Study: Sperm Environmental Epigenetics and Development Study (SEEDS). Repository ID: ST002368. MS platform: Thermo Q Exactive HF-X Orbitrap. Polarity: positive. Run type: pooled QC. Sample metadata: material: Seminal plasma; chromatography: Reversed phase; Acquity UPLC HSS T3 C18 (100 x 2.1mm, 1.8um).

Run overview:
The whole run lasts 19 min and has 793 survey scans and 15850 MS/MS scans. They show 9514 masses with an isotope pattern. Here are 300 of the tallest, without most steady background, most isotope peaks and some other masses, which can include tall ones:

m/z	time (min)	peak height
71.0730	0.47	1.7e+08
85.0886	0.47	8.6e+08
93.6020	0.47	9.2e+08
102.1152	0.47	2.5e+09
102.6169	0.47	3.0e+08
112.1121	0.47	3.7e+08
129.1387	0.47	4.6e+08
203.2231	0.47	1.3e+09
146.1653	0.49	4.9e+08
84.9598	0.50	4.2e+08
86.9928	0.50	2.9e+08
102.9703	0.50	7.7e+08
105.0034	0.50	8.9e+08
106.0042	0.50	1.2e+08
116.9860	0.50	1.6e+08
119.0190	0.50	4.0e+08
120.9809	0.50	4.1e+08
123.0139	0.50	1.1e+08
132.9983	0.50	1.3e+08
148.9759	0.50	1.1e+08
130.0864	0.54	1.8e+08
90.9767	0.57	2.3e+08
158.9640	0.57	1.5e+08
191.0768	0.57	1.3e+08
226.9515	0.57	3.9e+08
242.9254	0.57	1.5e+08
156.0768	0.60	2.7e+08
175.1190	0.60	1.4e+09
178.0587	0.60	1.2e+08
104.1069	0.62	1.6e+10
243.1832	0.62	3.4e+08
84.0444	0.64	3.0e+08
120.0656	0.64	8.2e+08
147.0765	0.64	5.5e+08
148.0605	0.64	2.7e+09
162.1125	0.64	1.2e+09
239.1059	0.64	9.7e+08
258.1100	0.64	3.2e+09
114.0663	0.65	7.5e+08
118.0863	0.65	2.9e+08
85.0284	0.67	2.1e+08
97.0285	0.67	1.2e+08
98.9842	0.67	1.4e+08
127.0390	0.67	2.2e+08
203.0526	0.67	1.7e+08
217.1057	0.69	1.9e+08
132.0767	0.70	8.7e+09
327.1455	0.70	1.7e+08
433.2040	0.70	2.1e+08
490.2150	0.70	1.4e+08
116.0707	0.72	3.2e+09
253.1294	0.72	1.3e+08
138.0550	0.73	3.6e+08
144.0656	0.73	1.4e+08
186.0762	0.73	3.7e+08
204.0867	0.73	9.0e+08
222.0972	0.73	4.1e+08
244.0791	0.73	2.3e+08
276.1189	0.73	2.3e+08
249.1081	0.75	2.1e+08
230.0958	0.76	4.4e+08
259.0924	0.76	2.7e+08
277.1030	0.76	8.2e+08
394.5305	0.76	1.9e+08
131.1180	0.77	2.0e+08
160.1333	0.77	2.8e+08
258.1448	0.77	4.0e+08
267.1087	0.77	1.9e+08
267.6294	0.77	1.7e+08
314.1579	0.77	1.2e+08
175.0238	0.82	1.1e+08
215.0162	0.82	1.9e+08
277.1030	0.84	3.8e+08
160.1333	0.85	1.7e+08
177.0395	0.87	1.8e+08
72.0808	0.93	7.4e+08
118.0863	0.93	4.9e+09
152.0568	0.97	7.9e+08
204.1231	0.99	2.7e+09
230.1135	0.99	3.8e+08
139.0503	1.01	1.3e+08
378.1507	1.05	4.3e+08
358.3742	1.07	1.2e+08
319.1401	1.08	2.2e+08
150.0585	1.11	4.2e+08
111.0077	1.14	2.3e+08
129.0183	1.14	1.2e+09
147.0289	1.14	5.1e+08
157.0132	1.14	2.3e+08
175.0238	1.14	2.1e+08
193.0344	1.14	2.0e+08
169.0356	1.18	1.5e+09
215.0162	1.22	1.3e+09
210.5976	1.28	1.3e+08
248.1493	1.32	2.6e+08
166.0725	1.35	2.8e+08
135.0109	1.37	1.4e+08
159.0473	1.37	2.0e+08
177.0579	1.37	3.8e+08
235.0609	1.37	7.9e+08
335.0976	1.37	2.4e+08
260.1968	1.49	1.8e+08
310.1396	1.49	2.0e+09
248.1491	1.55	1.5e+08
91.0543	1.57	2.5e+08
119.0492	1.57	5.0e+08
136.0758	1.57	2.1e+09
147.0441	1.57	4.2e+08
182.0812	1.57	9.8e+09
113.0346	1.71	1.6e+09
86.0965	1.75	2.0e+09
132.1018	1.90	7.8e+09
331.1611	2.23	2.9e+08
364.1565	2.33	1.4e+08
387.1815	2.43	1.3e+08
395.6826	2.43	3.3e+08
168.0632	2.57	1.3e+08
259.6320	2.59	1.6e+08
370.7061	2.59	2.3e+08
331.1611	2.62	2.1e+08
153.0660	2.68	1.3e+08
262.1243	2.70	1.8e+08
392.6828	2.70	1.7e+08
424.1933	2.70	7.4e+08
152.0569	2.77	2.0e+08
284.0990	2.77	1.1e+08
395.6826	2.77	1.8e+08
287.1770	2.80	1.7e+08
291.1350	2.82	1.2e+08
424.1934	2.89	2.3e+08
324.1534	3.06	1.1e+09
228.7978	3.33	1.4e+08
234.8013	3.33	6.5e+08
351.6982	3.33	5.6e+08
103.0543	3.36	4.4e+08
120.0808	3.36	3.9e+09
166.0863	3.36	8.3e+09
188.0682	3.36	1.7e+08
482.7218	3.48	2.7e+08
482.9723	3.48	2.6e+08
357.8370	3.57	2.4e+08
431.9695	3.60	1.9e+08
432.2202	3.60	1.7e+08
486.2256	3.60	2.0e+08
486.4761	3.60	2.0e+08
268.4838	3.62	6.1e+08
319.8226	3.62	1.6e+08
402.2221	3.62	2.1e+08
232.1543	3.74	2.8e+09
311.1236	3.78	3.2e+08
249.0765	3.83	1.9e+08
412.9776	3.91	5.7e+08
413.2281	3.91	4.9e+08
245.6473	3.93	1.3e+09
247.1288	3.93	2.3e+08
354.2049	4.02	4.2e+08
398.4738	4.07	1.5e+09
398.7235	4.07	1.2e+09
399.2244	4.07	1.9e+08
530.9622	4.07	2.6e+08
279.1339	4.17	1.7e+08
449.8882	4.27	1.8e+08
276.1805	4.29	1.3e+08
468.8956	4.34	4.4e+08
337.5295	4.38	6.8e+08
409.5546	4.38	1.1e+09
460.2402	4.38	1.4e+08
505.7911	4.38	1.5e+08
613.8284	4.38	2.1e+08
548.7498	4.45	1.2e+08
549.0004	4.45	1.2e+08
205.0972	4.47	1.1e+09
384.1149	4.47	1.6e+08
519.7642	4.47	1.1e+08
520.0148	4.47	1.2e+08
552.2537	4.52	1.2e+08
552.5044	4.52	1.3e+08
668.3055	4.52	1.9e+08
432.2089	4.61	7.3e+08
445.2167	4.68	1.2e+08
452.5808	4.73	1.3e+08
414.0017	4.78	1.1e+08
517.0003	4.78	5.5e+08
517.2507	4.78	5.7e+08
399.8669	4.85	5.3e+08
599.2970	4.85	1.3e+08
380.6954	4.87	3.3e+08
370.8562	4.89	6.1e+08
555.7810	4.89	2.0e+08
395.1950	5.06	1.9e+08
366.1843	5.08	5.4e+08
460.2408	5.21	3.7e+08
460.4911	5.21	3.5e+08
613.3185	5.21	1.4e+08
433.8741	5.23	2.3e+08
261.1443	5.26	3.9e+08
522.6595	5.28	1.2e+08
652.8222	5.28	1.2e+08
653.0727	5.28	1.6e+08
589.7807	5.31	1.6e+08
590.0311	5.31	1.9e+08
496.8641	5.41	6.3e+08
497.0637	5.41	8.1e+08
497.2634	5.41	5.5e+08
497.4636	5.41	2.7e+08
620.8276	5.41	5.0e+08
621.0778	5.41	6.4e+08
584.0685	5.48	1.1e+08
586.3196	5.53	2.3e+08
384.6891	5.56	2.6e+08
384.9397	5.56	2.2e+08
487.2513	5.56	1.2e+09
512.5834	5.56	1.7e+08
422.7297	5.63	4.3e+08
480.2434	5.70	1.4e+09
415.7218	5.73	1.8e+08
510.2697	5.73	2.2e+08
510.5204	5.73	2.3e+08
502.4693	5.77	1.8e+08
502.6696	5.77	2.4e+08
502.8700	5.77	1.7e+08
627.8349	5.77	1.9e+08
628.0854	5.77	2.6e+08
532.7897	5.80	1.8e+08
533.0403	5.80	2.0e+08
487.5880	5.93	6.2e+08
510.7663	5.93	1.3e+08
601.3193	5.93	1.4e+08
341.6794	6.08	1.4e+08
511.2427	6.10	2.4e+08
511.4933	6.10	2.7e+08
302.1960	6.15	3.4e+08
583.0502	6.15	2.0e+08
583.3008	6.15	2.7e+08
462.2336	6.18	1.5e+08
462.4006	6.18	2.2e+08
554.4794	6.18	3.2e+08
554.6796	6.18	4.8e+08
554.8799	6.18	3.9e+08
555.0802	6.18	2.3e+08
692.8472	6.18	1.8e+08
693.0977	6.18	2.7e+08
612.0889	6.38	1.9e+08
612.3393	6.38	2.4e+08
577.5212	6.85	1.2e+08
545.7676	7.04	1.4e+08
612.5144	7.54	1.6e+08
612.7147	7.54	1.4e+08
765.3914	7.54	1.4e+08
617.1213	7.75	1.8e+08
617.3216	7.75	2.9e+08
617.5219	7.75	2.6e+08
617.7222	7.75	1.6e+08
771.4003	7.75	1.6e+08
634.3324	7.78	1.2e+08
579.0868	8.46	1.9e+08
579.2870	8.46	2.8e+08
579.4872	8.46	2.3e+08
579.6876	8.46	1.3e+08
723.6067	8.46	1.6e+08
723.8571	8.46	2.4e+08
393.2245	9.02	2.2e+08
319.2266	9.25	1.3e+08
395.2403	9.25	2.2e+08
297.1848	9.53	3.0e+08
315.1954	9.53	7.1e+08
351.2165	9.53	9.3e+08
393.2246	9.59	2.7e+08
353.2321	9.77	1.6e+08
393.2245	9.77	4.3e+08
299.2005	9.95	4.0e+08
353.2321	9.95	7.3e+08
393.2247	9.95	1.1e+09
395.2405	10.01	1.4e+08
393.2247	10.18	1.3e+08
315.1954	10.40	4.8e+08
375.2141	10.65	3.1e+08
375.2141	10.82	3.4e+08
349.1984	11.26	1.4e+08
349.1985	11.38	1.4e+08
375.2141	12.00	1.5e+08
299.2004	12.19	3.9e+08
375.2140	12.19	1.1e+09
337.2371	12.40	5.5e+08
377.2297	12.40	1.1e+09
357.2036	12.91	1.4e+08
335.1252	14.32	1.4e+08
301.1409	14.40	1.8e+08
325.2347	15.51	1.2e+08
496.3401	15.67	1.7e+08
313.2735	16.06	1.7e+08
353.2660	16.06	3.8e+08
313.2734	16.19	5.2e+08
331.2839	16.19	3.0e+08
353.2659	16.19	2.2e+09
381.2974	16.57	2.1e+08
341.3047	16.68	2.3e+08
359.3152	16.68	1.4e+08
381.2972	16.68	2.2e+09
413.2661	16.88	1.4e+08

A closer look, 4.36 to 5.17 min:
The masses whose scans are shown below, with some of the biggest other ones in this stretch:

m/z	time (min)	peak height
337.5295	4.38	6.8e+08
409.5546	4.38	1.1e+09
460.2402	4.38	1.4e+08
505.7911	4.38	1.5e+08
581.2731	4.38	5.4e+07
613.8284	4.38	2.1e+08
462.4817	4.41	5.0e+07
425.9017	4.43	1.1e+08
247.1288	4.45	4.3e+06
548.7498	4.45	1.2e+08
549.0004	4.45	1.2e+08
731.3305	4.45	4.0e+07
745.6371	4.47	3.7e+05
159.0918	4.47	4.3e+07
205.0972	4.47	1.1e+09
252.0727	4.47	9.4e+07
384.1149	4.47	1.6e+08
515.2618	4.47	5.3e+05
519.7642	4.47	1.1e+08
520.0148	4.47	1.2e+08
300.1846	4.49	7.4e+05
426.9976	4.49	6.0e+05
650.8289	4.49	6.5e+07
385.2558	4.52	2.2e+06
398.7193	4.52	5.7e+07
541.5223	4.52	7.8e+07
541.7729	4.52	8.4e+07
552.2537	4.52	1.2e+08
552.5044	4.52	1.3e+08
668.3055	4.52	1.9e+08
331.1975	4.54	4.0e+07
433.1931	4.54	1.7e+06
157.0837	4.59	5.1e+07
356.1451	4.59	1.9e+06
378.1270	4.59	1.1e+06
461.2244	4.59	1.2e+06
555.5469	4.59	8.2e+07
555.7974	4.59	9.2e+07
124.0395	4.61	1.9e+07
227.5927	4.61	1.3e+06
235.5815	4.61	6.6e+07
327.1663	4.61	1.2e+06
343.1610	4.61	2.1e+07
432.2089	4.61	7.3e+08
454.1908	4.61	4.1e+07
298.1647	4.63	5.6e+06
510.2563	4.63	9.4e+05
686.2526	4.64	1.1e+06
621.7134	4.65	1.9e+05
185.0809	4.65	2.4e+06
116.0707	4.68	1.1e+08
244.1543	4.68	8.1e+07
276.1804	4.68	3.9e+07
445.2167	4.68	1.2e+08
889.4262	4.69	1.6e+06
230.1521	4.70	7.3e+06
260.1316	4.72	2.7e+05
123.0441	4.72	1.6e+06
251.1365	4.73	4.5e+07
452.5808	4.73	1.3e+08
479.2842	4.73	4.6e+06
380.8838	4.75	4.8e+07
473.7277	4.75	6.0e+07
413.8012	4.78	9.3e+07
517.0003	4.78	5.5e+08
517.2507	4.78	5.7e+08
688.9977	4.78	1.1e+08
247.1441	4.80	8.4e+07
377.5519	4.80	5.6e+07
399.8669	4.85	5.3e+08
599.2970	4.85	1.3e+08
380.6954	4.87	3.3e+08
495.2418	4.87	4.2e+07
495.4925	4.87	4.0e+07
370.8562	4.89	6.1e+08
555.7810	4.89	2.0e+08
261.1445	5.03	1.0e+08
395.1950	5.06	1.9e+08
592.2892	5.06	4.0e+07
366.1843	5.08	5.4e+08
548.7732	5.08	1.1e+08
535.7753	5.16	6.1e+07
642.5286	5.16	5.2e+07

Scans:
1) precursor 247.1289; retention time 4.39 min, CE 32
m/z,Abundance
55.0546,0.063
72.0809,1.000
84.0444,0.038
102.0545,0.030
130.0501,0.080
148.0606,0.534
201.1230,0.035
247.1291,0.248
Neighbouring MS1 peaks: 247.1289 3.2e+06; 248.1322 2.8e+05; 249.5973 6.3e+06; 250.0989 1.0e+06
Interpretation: Putatively Val-Glu (C10H18N2O5, [M+H]+): CC(C)C(N)C(=O)NC(CCC(=O)O)C(=O)O. Compound class: Carboxylic acids and derivatives.
Annotated peaks:
  55.0546: C4H7+ loss of C6H12N2O5
  72.0809: C4H10N+ valine immonium
  84.0444: C4H6NO+ loss of C6H13NO4
  102.0545: C4H8NO2+ loss of C6H11NO3
  130.0501: C5H8NO3+ loss of C5H11NO2
  148.0606: C5H10NO4+ loss of C5H9NO
  247.1291: C10H19N2O5+ precursor

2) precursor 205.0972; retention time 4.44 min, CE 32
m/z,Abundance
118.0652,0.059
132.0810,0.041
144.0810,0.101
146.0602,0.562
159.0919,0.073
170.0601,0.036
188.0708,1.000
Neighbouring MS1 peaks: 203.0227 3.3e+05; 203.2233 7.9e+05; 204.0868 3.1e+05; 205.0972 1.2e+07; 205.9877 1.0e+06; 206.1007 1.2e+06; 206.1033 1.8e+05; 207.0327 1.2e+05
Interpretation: [M+H]+ of Tryptophan (C11H12N2O2); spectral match. NC(Cc1c[nH]c2ccccc12)C(=O)O Alternative with the same formula: O=C(O)CNCc1c[nH]c2ccccc12. Compound class: Indoles and derivatives.
Annotated peaks:
  118.0652: C8H8N+ loss of C3H5NO2
  132.0810: C9H10N+ loss of C2H3NO2
  144.0810: C10H10N+ loss of CH3NO2
  146.0602: C9H8NO+ loss of C2H5NO
  159.0919: C10H11N2+ loss of CH2O2
  170.0601: C11H8NO+ loss of H2O + NH3
  188.0708: C11H10NO2+ loss of NH3

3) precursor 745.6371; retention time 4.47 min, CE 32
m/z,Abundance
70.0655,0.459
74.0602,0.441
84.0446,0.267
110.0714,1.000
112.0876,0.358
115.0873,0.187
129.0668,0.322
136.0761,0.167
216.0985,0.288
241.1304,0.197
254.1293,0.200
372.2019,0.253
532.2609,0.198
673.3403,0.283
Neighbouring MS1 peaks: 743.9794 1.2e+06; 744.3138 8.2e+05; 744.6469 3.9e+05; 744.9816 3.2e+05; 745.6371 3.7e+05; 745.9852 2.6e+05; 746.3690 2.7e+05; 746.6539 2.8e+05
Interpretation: Small ions: 136.0761 C8H10NO+, 110.0714 C5H8N3+, 84.0446 C4H6NO+, 74.0602 C3H8NO+, 70.0655 C4H8N+. Often a marker: 136.0761 (tyrosine immonium), 110.0714 (histidine immonium), 84.0446 (glutamate or glutamine fragment); isomers are possible. The spectrum may be mixed.

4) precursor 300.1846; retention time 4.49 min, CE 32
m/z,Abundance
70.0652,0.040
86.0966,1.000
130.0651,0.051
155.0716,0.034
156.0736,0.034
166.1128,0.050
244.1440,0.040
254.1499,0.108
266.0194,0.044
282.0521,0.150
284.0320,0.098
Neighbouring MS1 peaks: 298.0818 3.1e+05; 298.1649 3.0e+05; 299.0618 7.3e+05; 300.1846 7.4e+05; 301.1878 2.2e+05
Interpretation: Small ions: 86.0966 C5H12N+. Often a marker: 86.0966 (leucine or isoleucine immonium); isomers are possible.

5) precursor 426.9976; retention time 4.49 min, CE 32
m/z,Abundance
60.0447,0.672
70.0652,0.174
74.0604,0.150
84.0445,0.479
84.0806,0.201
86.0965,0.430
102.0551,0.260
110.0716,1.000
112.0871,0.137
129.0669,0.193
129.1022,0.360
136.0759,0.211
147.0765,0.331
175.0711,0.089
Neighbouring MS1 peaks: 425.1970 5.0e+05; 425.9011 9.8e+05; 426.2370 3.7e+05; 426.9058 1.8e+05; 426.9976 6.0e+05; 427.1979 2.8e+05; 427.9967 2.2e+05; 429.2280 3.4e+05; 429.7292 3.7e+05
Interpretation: Small ions: 147.0765 C5H11N2O3+, 136.0759 C8H10NO+, 129.1022 C6H13N2O+, 112.0871 C5H10N3+, 110.0716 C5H8N3+, 102.0551 C4H8NO2+, 86.0965 C5H12N+, 84.0806 C5H10N+, 84.0445 C4H6NO+, 74.0604 C3H8NO+, 70.0652 C4H8N+, 60.0447 C2H6NO+. Often a marker: 136.0759 (tyrosine immonium), 110.0716 (histidine immonium), 86.0965 (leucine or isoleucine immonium); isomers are possible.

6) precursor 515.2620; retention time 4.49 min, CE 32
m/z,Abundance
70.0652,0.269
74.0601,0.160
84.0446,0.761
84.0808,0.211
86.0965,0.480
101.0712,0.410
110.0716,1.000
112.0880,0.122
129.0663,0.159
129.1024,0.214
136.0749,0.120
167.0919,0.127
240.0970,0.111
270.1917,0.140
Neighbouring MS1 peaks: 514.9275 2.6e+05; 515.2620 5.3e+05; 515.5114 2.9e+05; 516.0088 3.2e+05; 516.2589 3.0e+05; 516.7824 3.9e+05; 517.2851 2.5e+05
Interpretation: Small ions: 167.0919 C6H15O5+, 129.1024 C6H13N2O+, 129.0663 C5H9N2O2+, 110.0716 C5H8N3+, 101.0712 C4H9N2O+, 86.0965 C5H12N+, 84.0808 C5H10N+, 84.0446 C4H6NO+, 74.0601 C3H8NO+, 70.0652 C4H8N+. Often a marker: 110.0716 (histidine immonium), 86.0965 (leucine or isoleucine immonium), 84.0808 (lysine or pipecolate immonium); isomers are possible. The spectrum may be mixed.

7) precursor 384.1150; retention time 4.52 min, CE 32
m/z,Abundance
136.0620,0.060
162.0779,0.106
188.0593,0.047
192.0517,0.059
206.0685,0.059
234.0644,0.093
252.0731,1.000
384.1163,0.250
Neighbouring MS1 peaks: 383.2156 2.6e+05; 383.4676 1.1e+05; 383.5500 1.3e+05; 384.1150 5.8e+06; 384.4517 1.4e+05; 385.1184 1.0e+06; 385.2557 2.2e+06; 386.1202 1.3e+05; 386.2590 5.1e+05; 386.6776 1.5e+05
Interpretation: S-N6-succinyladenosine, C14H17N5O8, [M+H]+, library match (level 2). SMILES O=C(O)CC(Nc1ncnc2c1ncn2C1OC(CO)C(O)C1O)C(=O)O. Belongs to Nucleosides, nucleotides, and analogues / Purine nucleosides.
Annotated peaks:
  136.0620: C5H6N5+ protonated adenine
  162.0779: C7H8N5+
  192.0517: C7H6N5O2+ loss of C7H12O6
  252.0731: C9H10N5O4+ loss of C5H8O4
  384.1163: C14H18N5O8+ precursor

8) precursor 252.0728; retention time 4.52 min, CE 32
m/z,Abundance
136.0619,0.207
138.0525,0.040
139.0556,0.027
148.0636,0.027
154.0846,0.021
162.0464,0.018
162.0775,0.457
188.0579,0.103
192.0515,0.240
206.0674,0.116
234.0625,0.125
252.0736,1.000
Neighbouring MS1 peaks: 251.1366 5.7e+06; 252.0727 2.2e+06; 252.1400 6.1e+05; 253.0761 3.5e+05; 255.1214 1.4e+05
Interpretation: Comes out with scan 7, which has this ion among its fragments, so it may be a piece formed before the scan. From this scan alone: Ion formula C9H10N5O4+; adduct and structure open. (p = 1.00). Likely class: Carboxylic acids and derivatives.
Annotated peaks:
  136.0619: C5H6N5+ loss of C4H4O4
  162.0775: C7H8N5+ loss of C2H2O4
  192.0515: C7H6N5O2+ loss of C2H4O2
  206.0674: C8H8N5O2+ loss of CH2O2
  234.0625: C9H8N5O3+ loss of H2O
  252.0736: C9H10N5O4+ precursor

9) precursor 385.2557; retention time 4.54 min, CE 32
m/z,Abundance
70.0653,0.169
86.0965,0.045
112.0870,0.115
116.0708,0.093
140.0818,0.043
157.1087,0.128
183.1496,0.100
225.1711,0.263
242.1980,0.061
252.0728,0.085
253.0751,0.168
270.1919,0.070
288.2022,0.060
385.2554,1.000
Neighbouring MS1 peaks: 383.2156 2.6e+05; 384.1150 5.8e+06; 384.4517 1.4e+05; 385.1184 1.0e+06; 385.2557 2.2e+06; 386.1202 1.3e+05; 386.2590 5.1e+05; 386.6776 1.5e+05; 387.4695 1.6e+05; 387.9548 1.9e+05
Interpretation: Likely formula C17H32N6O4 ([M+H]+, ion C17H33N6O4+). (p = 0.99). Likely class: Carboxylic acids and derivatives.
Candidates for C17H32N6O4 [M+H]+, with the chance of each:
  0.11 Arg-Ile-Pro, CCC(C)C(NC(=O)C(N)CCCN=C(N)N)C(=O)N1CCCC1C(=O)O
  0.89 not listed
Annotated peaks:
  70.0653: C4H8N+
  86.0965: C5H12N+
  112.0870: C5H10N3+
  116.0708: C5H10NO2+
  140.0818: C6H10N3O+
  157.1087: C6H13N4O+
  183.1496: C10H19N2O+
  225.1711: C11H21N4O+ loss of C6H12N2O3
  242.1980: C11H24N5O+ loss of C6H9NO3
  270.1919: C12H24N5O2+ loss of C5H9NO2
  288.2022: C12H26N5O3+ loss of C5H7NO
  385.2554: C17H33N6O4+ precursor

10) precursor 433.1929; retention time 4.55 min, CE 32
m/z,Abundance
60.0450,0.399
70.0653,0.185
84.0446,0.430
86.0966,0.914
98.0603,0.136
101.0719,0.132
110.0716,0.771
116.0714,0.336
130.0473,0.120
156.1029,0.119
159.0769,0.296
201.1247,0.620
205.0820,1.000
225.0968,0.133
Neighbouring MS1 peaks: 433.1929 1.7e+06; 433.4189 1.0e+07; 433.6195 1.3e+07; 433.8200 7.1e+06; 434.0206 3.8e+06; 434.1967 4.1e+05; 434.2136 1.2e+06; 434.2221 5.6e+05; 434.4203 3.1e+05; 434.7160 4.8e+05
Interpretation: Likely formula C17H28N4O9 ([M+H]+, ion C17H29N4O9+). (p = 0.92). Likely class: Polypeptides.
Annotated peaks:
  60.0450: C2H6NO+
  70.0653: C4H8N+
  84.0446: C4H6NO+
  86.0966: C5H12N+
  98.0603: C5H8NO+
  101.0719: C4H9N2O+
  110.0716: C5H8N3+
  116.0714: C5H10NO2+
  156.1029: C8H14NO2+
  159.0769: C6H11N2O3+
  205.0820: C7H13N2O5+
  225.0968: C8H17O7+

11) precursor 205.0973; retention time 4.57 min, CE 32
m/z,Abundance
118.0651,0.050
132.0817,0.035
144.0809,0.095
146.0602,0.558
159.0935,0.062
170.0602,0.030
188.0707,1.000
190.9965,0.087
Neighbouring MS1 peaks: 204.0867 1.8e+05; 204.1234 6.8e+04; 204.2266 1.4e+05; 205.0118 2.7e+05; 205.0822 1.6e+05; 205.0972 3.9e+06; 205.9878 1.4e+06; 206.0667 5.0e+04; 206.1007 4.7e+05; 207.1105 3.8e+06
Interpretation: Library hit: Tryptophan; C11H12N2O2; [M+H]+; NC(Cc1c[nH]c2ccccc12)C(=O)O. Alternative with the same formula: O=C(O)CNCc1c[nH]c2ccccc12. (Organoheterocyclic compounds > Indoles and derivatives).
Annotated peaks:
  118.0651: C8H8N+ loss of C3H5NO2
  132.0817: C9H10N+ loss of C2H3NO2
  144.0809: C10H10N+ loss of CH3NO2
  146.0602: C9H8NO+ loss of C2H5NO
  170.0602: C11H8NO+ loss of H2O + NH3
  188.0707: C11H10NO2+ loss of NH3

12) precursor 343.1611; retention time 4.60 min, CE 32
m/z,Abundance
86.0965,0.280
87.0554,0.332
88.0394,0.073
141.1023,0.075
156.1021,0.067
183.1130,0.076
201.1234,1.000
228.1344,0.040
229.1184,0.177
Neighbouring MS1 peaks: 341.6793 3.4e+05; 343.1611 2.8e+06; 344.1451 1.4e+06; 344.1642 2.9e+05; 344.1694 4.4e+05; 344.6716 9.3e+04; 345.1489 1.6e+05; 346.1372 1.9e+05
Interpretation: Best ion formula, uncertain: C14H23N4O6+. (p = 0.81).
Annotated peaks:
  86.0965: C5H12N+
  87.0554: C3H7N2O+
  88.0394: C3H6NO2+
  141.1023: C7H13N2O+
  156.1021: C8H14NO2+ loss of C6H9N3O4
  183.1130: C9H15N2O2+ loss of C5H8N2O4
  201.1234: C9H17N2O3+ loss of C5H6N2O3
  228.1344: C10H18N3O3+ loss of C4H5NO3
  229.1184: C10H17N2O4+ loss of C4H6N2O2

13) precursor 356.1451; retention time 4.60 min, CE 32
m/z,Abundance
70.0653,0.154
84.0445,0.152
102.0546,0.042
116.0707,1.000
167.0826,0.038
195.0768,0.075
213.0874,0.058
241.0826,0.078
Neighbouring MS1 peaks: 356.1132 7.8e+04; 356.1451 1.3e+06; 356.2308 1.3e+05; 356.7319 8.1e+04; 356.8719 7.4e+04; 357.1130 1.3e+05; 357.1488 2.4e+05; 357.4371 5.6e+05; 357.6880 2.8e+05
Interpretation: Likely formula C15H21N3O7 ([M+H]+, ion C15H22N3O7+). (p = 0.73).
Candidates, with the chance of each:
  0.18 Glu-Glu-Pro, NC(CCC(=O)O)C(=O)NC(CCC(=O)O)C(=O)N1CCCC1C(=O)O as [M+H-H2O]+
  0.13 O=C(O)CCC(NC(=O)C1CCC(=O)N1)C(=O)N1CCCC1C(=O)O as [M+H]+ (in silico)
  0.69 not listed
Annotated peaks:
  70.0653: C4H8N+
  84.0445: C4H6NO+
  102.0546: C4H8NO2+
  116.0707: C5H10NO2+
  195.0768: C9H11N2O3+ loss of C6H11NO4
  213.0874: C9H13N2O4+ loss of C6H9NO3
  241.0826: C10H13N2O5+ loss of C5H9NO2

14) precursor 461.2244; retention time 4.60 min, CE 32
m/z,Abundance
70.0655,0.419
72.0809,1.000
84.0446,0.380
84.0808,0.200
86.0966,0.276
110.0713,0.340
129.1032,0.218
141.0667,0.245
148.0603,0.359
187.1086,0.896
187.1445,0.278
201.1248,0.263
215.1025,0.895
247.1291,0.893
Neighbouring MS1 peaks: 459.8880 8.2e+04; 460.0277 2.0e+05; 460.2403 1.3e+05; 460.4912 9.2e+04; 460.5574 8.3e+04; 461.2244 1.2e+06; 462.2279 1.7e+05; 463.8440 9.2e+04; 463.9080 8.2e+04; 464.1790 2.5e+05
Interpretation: Likely formula C19H32N4O9 ([M+H]+, ion C19H33N4O9+). (p = 0.97). Likely class: Polypeptides.
Annotated peaks:
  70.0655: C4H8N+
  72.0809: C4H10N+
  84.0446: C4H6NO+
  84.0808: C5H10N+
  86.0966: C5H12N+
  110.0713: C5H8N3+
  129.1032: C6H13N2O+
  141.0667: C6H9N2O2+
  148.0603: C5H10NO4+
  187.1086: C8H15N2O3+
  187.1445: C9H19N2O2+
  215.1025: C9H15N2O4+
  247.1291: C10H19N2O5+

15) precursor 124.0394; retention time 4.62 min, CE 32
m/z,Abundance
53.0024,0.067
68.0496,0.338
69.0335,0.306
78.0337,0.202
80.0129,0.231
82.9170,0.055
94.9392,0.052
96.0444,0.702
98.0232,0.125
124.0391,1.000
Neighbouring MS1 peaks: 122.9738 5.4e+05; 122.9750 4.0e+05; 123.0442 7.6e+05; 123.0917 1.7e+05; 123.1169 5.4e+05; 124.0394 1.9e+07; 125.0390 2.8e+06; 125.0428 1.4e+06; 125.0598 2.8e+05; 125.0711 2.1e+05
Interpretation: Ion formula C6H6NO2+; adduct and structure open. (p = 0.97). Likely class: Pyrrolidines. Possibly formed in the source.
Annotated peaks:
  53.0024: C3HO+ loss of C3H5NO
  68.0496: C4H6N+ loss of C2O2
  69.0335: C4H5O+ loss of C2HNO
  78.0337: C5H4N+ loss of CH2O2
  80.0129: C4H2NO+ loss of C2H4O
  96.0444: C5H6NO+ loss of CO
  98.0232: C4H4NO2+ loss of C2H2
  124.0391: C6H6NO2+ precursor

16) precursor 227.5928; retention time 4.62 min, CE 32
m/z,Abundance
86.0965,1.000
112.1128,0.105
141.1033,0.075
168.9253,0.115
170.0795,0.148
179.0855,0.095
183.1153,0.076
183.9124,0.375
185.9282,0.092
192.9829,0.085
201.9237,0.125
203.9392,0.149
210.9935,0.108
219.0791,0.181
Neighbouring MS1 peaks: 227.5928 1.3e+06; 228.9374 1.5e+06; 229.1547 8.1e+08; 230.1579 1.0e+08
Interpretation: No annotation.

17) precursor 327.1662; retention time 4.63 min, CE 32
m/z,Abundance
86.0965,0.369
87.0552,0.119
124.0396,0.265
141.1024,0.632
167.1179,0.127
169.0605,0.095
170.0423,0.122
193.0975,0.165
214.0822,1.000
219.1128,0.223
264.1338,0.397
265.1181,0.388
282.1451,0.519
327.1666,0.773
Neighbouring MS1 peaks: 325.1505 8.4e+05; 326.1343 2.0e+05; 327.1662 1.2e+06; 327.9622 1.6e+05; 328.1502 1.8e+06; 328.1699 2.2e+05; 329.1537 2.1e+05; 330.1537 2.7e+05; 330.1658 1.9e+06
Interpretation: Ion formula C14H23N4O5+; adduct and structure open. (p = 0.99).
Annotated peaks:
  86.0965: C5H12N+
  87.0552: C3H7N2O+
  124.0396: C6H6NO2+
  141.1024: C7H13N2O+ loss of C7H10N2O4
  167.1179: C9H15N2O+ loss of C5H8N2O4
  169.0605: C7H9N2O3+ loss of C7H14N2O2
  193.0975: C10H13N2O2+ loss of C4H10N2O3
  214.0822: C8H12N3O4+ loss of C6H11NO
  219.1128: C12H15N2O2+ loss of C2H8N2O3
  264.1338: C13H18N3O3+ loss of CH5NO2
  265.1181: C13H17N2O4+ loss of CH6N2O
  282.1451: C13H20N3O4+ loss of CH3NO
  327.1666: C14H23N4O5+ precursor

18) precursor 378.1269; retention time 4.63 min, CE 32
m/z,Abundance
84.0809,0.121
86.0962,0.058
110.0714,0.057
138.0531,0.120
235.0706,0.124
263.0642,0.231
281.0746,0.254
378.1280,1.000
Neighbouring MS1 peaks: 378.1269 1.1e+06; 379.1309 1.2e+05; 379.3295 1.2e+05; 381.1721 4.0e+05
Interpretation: Appears at about the same time as scan 13, and together they fit one molecule, C15H21N3O7, as [M+H]+ there and [M+Na]+ here. The ion is then C15H21N3NaO7+.
Candidates for C15H21N3O7 [M+Na]+, with the chance of each:
  0.20 O=C(O)CCC(NC(=O)C1CCC(=O)N1)C(=O)N1CCCC1C(=O)O (in silico)
  0.80 not listed
Annotated peaks:
  84.0809: C5H10N+
  86.0962: C5H12N+
  110.0714: C5H8N3+
  138.0531: C5H9NNaO2+
  235.0706: C11H11N2O4+ loss of C4H10NNaO3
  263.0642: C10H12N2NaO5+ loss of C5H9NO2
  281.0746: C10H14N2NaO6+ loss of C5H7NO
  378.1280: C15H21N3NaO7+ precursor

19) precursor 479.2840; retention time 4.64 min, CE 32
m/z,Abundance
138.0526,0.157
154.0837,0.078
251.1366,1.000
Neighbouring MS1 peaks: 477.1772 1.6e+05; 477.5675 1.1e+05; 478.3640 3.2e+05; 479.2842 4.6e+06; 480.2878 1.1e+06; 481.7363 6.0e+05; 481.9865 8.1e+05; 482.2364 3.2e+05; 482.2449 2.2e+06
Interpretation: Ion formula C22H40N4NaO6+; adduct and structure open. (p = 0.97). Likely class: Carboxylic acids and derivatives.
Annotated peaks:
  138.0526: C5H9NNaO2+
  154.0837: C6H13NNaO2+
  251.1366: C11H20N2NaO3+

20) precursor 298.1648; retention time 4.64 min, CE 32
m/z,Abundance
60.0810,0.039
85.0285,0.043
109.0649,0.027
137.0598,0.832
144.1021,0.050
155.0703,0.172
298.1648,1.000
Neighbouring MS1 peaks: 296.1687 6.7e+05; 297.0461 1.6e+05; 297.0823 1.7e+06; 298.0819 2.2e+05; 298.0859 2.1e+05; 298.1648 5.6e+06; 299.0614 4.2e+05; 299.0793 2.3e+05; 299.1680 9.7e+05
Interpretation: Ion formula C15H24NO5+; adduct and structure open. (p = 0.99).
Annotated peaks:
  60.0810: C3H10N+
  85.0285: C4H5O2+
  137.0598: C8H9O2+ loss of C7H15NO3
  144.1021: C7H14NO2+ loss of C8H10O3
  155.0703: C8H11O3+ loss of C7H13NO2
  298.1648: C15H24NO5+ precursor

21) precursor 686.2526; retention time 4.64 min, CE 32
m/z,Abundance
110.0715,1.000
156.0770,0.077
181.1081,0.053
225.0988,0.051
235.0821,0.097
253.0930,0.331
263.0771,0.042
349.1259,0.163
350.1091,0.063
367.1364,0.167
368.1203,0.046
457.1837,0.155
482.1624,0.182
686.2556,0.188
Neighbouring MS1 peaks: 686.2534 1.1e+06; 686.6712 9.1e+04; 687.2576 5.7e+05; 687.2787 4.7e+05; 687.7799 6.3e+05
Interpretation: Likely formula C29H35N9O11 ([M+H]+, ion C29H36N9O11+). (p = 0.99). Likely class: Polypeptides.
Candidates for C29H35N9O11 [M+H]+, with the chance of each:
  0.11 NC(=O)CC(N)C(=O)NC(CC(=O)O)C(=O)NC(Cc1cnc[nH]1)C(=O)NC(CC(=O)O)C(=O)NC(Cc1c[nH]c2ccccc12)C(=O)O (in silico)
  0.89 not listed
Annotated peaks:
  110.0715: C5H8N3+
  156.0770: C6H10N3O2+
  225.0988: C9H13N4O3+
  349.1259: C14H17N6O5+
  367.1364: C14H19N6O6+
  482.1624: C18H24N7O9+
  686.2556: C29H36N9O11+ precursor

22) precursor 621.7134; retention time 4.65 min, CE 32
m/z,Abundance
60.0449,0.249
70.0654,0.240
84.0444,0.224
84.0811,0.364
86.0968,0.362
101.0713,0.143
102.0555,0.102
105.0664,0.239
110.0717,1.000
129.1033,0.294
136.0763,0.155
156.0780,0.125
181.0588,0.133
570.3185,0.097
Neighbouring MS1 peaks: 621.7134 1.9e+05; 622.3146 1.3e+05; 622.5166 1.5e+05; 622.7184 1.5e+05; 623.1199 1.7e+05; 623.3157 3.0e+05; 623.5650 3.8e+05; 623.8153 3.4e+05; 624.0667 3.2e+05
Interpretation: Small ions: 136.0763 C8H10NO+, 110.0717 C5H8N3+, 105.0664 C3H9N2O2+, 102.0555 C4H8NO2+, 101.0713 C4H9N2O+, 86.0968 C5H12N+, 84.0811 C5H10N+, 84.0444 C4H6NO+, 70.0654 C4H8N+, 60.0449 C2H6NO+. Often a marker: 136.0763 (tyrosine immonium), 110.0717 (histidine immonium), 86.0968 (leucine or isoleucine immonium); isomers are possible.

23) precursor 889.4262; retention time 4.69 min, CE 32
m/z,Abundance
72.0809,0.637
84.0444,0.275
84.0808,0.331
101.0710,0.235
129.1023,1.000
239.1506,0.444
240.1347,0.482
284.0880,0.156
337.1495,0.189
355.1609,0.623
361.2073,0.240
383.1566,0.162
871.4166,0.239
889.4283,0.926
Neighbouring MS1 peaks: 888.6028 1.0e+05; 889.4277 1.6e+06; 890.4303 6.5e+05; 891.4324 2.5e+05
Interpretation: Likely formula C36H60N10O16 ([M+H]+, ion C36H61N10O16+). (p = 0.98). Likely class: Carboxylic acids and derivatives.
Annotated peaks:
  72.0809: C4H10N+
  84.0444: C4H6NO+
  84.0808: C5H10N+
  101.0710: C4H9N2O+
  129.1023: C6H13N2O+
  239.1506: C11H19N4O2+
  240.1347: C11H18N3O3+
  284.0880: C11H14N3O6+
  337.1495: C14H25O9+
  871.4166: C36H59N10O15+ loss of H2O
  889.4283: C36H61N10O16+ precursor

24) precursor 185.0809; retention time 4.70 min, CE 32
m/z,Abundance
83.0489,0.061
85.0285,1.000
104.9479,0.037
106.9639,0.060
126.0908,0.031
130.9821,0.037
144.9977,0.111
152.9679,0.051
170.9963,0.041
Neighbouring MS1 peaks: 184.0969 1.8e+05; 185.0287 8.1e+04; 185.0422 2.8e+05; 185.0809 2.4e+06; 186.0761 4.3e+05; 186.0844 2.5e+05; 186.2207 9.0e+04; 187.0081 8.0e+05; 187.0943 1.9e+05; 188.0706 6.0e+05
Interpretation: Formula candidates: C9H13O4+ 0.64. If right, neutral C9H12O4, [M+H]+. Assuming C9H13O4+: fragment formulas: 85.0285 C4H5O2+, 83.0489 C5H7O+.

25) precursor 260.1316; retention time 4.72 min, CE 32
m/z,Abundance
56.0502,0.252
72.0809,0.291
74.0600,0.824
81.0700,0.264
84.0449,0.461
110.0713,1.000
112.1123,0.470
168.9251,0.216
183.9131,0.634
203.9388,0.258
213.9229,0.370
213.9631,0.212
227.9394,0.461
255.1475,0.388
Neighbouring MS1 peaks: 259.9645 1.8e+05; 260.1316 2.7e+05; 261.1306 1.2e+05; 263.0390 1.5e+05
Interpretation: Small ions: 112.1123 C7H14N+, 84.0449 C4H6NO+, 81.0700 C6H9+, 74.0600 C3H8NO+, 72.0809 C4H10N+. Often a marker: 84.0449 (glutamate or glutamine fragment); isomers are possible.

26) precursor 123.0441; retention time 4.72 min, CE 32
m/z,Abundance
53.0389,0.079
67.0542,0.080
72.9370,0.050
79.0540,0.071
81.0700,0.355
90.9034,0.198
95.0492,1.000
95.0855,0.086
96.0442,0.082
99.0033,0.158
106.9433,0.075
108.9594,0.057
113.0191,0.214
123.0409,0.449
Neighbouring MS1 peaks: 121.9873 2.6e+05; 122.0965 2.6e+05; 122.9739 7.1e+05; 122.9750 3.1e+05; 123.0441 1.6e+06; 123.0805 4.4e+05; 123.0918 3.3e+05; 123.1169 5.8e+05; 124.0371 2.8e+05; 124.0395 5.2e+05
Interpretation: Ion formula C7H7O2+; adduct and structure open. Possibly formed in the source. (p = 1.00).
Annotated peaks:
  53.0389: C4H5+ loss of C3H2O2
  67.0542: C5H7+ loss of C2O2
  79.0540: C6H7+ loss of CO2
  95.0492: C6H7O+ loss of CO

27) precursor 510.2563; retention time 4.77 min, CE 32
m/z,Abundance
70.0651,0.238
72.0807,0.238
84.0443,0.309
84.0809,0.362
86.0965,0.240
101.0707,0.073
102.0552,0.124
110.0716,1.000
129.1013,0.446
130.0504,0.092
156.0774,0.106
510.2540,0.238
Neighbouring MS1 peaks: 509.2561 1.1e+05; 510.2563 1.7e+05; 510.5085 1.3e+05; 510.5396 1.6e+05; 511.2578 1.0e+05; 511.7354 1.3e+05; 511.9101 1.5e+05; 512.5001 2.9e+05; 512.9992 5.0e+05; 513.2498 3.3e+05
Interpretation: Small ions: 130.0504 C5H8NO3+, 110.0716 C5H8N3+, 102.0552 C4H8NO2+, 101.0707 C4H9N2O+, 86.0965 C5H12N+, 84.0809 C5H10N+, 84.0443 C4H6NO+, 72.0807 C4H10N+, 70.0651 C4H8N+. Often a marker: 110.0716 (histidine immonium), 86.0965 (leucine or isoleucine immonium), 84.0809 (lysine or pipecolate immonium); isomers are possible. The spectrum may be mixed.

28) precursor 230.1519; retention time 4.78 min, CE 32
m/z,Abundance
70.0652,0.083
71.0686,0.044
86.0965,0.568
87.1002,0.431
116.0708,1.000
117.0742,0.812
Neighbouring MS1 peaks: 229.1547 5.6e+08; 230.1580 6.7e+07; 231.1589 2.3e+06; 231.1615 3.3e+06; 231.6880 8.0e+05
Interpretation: Small ions: 116.0708 C5H10NO2+, 86.0965 C5H12N+, 70.0652 C4H8N+. Often a marker: 86.0965 (leucine or isoleucine immonium); isomers are possible. The spectrum may be mixed.

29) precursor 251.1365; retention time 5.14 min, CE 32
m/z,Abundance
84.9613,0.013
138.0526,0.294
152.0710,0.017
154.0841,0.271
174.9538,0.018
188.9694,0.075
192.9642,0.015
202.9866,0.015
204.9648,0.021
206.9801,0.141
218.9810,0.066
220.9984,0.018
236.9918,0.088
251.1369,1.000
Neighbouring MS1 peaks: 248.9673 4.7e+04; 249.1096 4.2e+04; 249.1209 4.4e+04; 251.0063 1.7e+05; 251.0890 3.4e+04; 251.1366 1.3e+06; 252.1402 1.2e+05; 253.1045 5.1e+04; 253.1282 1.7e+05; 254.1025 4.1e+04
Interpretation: Likely formula C11H20N2O3 ([M+Na]+, ion C11H20N2NaO3+). (p = 0.91). Likely class: Carboxylic acids and derivatives. A better scan would help confirm this.
Annotated peaks:
  138.0526: C5H9NNaO2+ loss of C6H11NO
  152.0710: C8H10NO2+
  154.0841: C6H13NNaO2+ loss of C5H7NO
  251.1369: C11H20N2NaO3+ precursor

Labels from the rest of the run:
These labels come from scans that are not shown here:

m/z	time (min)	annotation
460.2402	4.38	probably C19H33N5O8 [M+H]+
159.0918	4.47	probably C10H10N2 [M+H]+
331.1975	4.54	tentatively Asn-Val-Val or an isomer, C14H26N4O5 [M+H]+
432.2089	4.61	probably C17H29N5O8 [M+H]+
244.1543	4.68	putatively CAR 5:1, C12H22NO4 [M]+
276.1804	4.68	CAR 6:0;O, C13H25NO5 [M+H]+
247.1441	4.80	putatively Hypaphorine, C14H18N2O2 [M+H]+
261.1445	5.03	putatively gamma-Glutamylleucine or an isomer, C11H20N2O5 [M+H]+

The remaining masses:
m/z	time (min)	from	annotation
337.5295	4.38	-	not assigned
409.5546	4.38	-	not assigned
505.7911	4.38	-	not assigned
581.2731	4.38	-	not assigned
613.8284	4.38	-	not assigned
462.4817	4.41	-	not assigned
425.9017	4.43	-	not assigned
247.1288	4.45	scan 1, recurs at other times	putatively Val-Glu, C10H18N2O5 [M+H]+ (perhaps background, or a peak's tail)
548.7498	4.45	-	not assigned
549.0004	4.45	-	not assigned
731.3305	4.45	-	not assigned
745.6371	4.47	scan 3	not assigned
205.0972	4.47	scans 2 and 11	putatively Tryptophan or an isomer, C11H12N2O2 [M+H]+
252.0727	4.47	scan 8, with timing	C9H10N5O4+, probably an in-source fragment of the molecule that gives 384.1149 (putatively S-N6-succinyladenosine)
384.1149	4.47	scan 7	putatively S-N6-succinyladenosine, C14H17N5O8 [M+H]+
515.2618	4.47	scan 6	not assigned
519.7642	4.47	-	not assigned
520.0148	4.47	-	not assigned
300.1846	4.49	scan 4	not assigned
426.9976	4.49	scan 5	not assigned
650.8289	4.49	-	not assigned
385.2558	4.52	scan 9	probably C17H32N6O4 [M+H]+
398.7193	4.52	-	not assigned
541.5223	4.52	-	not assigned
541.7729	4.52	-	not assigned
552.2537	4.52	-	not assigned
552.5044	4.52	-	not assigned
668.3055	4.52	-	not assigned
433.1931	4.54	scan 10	probably C17H28N4O9 [M+H]+
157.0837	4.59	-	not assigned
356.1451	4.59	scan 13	probably C15H21N3O7 [M+H]+
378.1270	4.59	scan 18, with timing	probably [M+Na]+ of the molecule that gives 356.1451 (C15H21N3O7)
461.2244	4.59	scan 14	probably C19H32N4O9 [M+H]+
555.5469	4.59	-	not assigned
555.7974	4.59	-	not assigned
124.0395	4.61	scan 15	C6H6NO2+
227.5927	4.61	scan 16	not assigned
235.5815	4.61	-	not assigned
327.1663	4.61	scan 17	C14H23N4O5+
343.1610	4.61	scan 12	tentatively C14H23N4O6+
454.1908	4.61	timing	probably [M+Na]+ of the molecule that gives 432.2089 (C17H29N5O8)
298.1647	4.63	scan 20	C15H24NO5+
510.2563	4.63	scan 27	not assigned
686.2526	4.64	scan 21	probably C29H35N9O11 [M+H]+
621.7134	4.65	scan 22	not assigned
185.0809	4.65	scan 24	not assigned
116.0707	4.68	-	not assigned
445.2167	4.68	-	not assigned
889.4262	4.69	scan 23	probably C36H60N10O16 [M+H]+
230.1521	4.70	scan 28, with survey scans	probably an isotope peak of 229.1547
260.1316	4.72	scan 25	not assigned
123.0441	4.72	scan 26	C7H7O2+
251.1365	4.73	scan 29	probably C11H20N2O3 [M+Na]+
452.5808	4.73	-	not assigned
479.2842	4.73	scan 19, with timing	probably [2M+Na]+ of the molecule that gives 251.1365 (C11H20N2O3)
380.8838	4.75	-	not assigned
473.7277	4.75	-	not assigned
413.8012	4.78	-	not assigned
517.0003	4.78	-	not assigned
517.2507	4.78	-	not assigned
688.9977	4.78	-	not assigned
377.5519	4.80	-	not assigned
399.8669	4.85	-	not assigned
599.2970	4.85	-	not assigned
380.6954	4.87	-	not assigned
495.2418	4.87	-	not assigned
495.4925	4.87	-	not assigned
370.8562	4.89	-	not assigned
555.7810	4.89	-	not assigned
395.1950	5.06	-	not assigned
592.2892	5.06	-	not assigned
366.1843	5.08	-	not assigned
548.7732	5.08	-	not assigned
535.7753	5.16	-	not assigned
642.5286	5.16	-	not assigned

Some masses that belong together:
- At 4.47 min, 2 masses probably come from one molecule, putatively S-N6-succinyladenosine (C14H17N5O8): 384.1149 [M+H]+ and 252.0727 fragment.
- At 4.59 min, 2 masses probably come from one molecule, C15H21N3O7: 356.1451 [M+H]+ and 378.1270 [M+Na]+.
- At 4.61 min, 2 masses probably come from one molecule, C17H29N5O8: 432.2089 [M+H]+ and 454.1908 [M+Na]+.
- At 4.73 min, 2 masses probably come from one molecule, C11H20N2O3: 251.1365 [M+Na]+ and 479.2842 [2M+Na]+.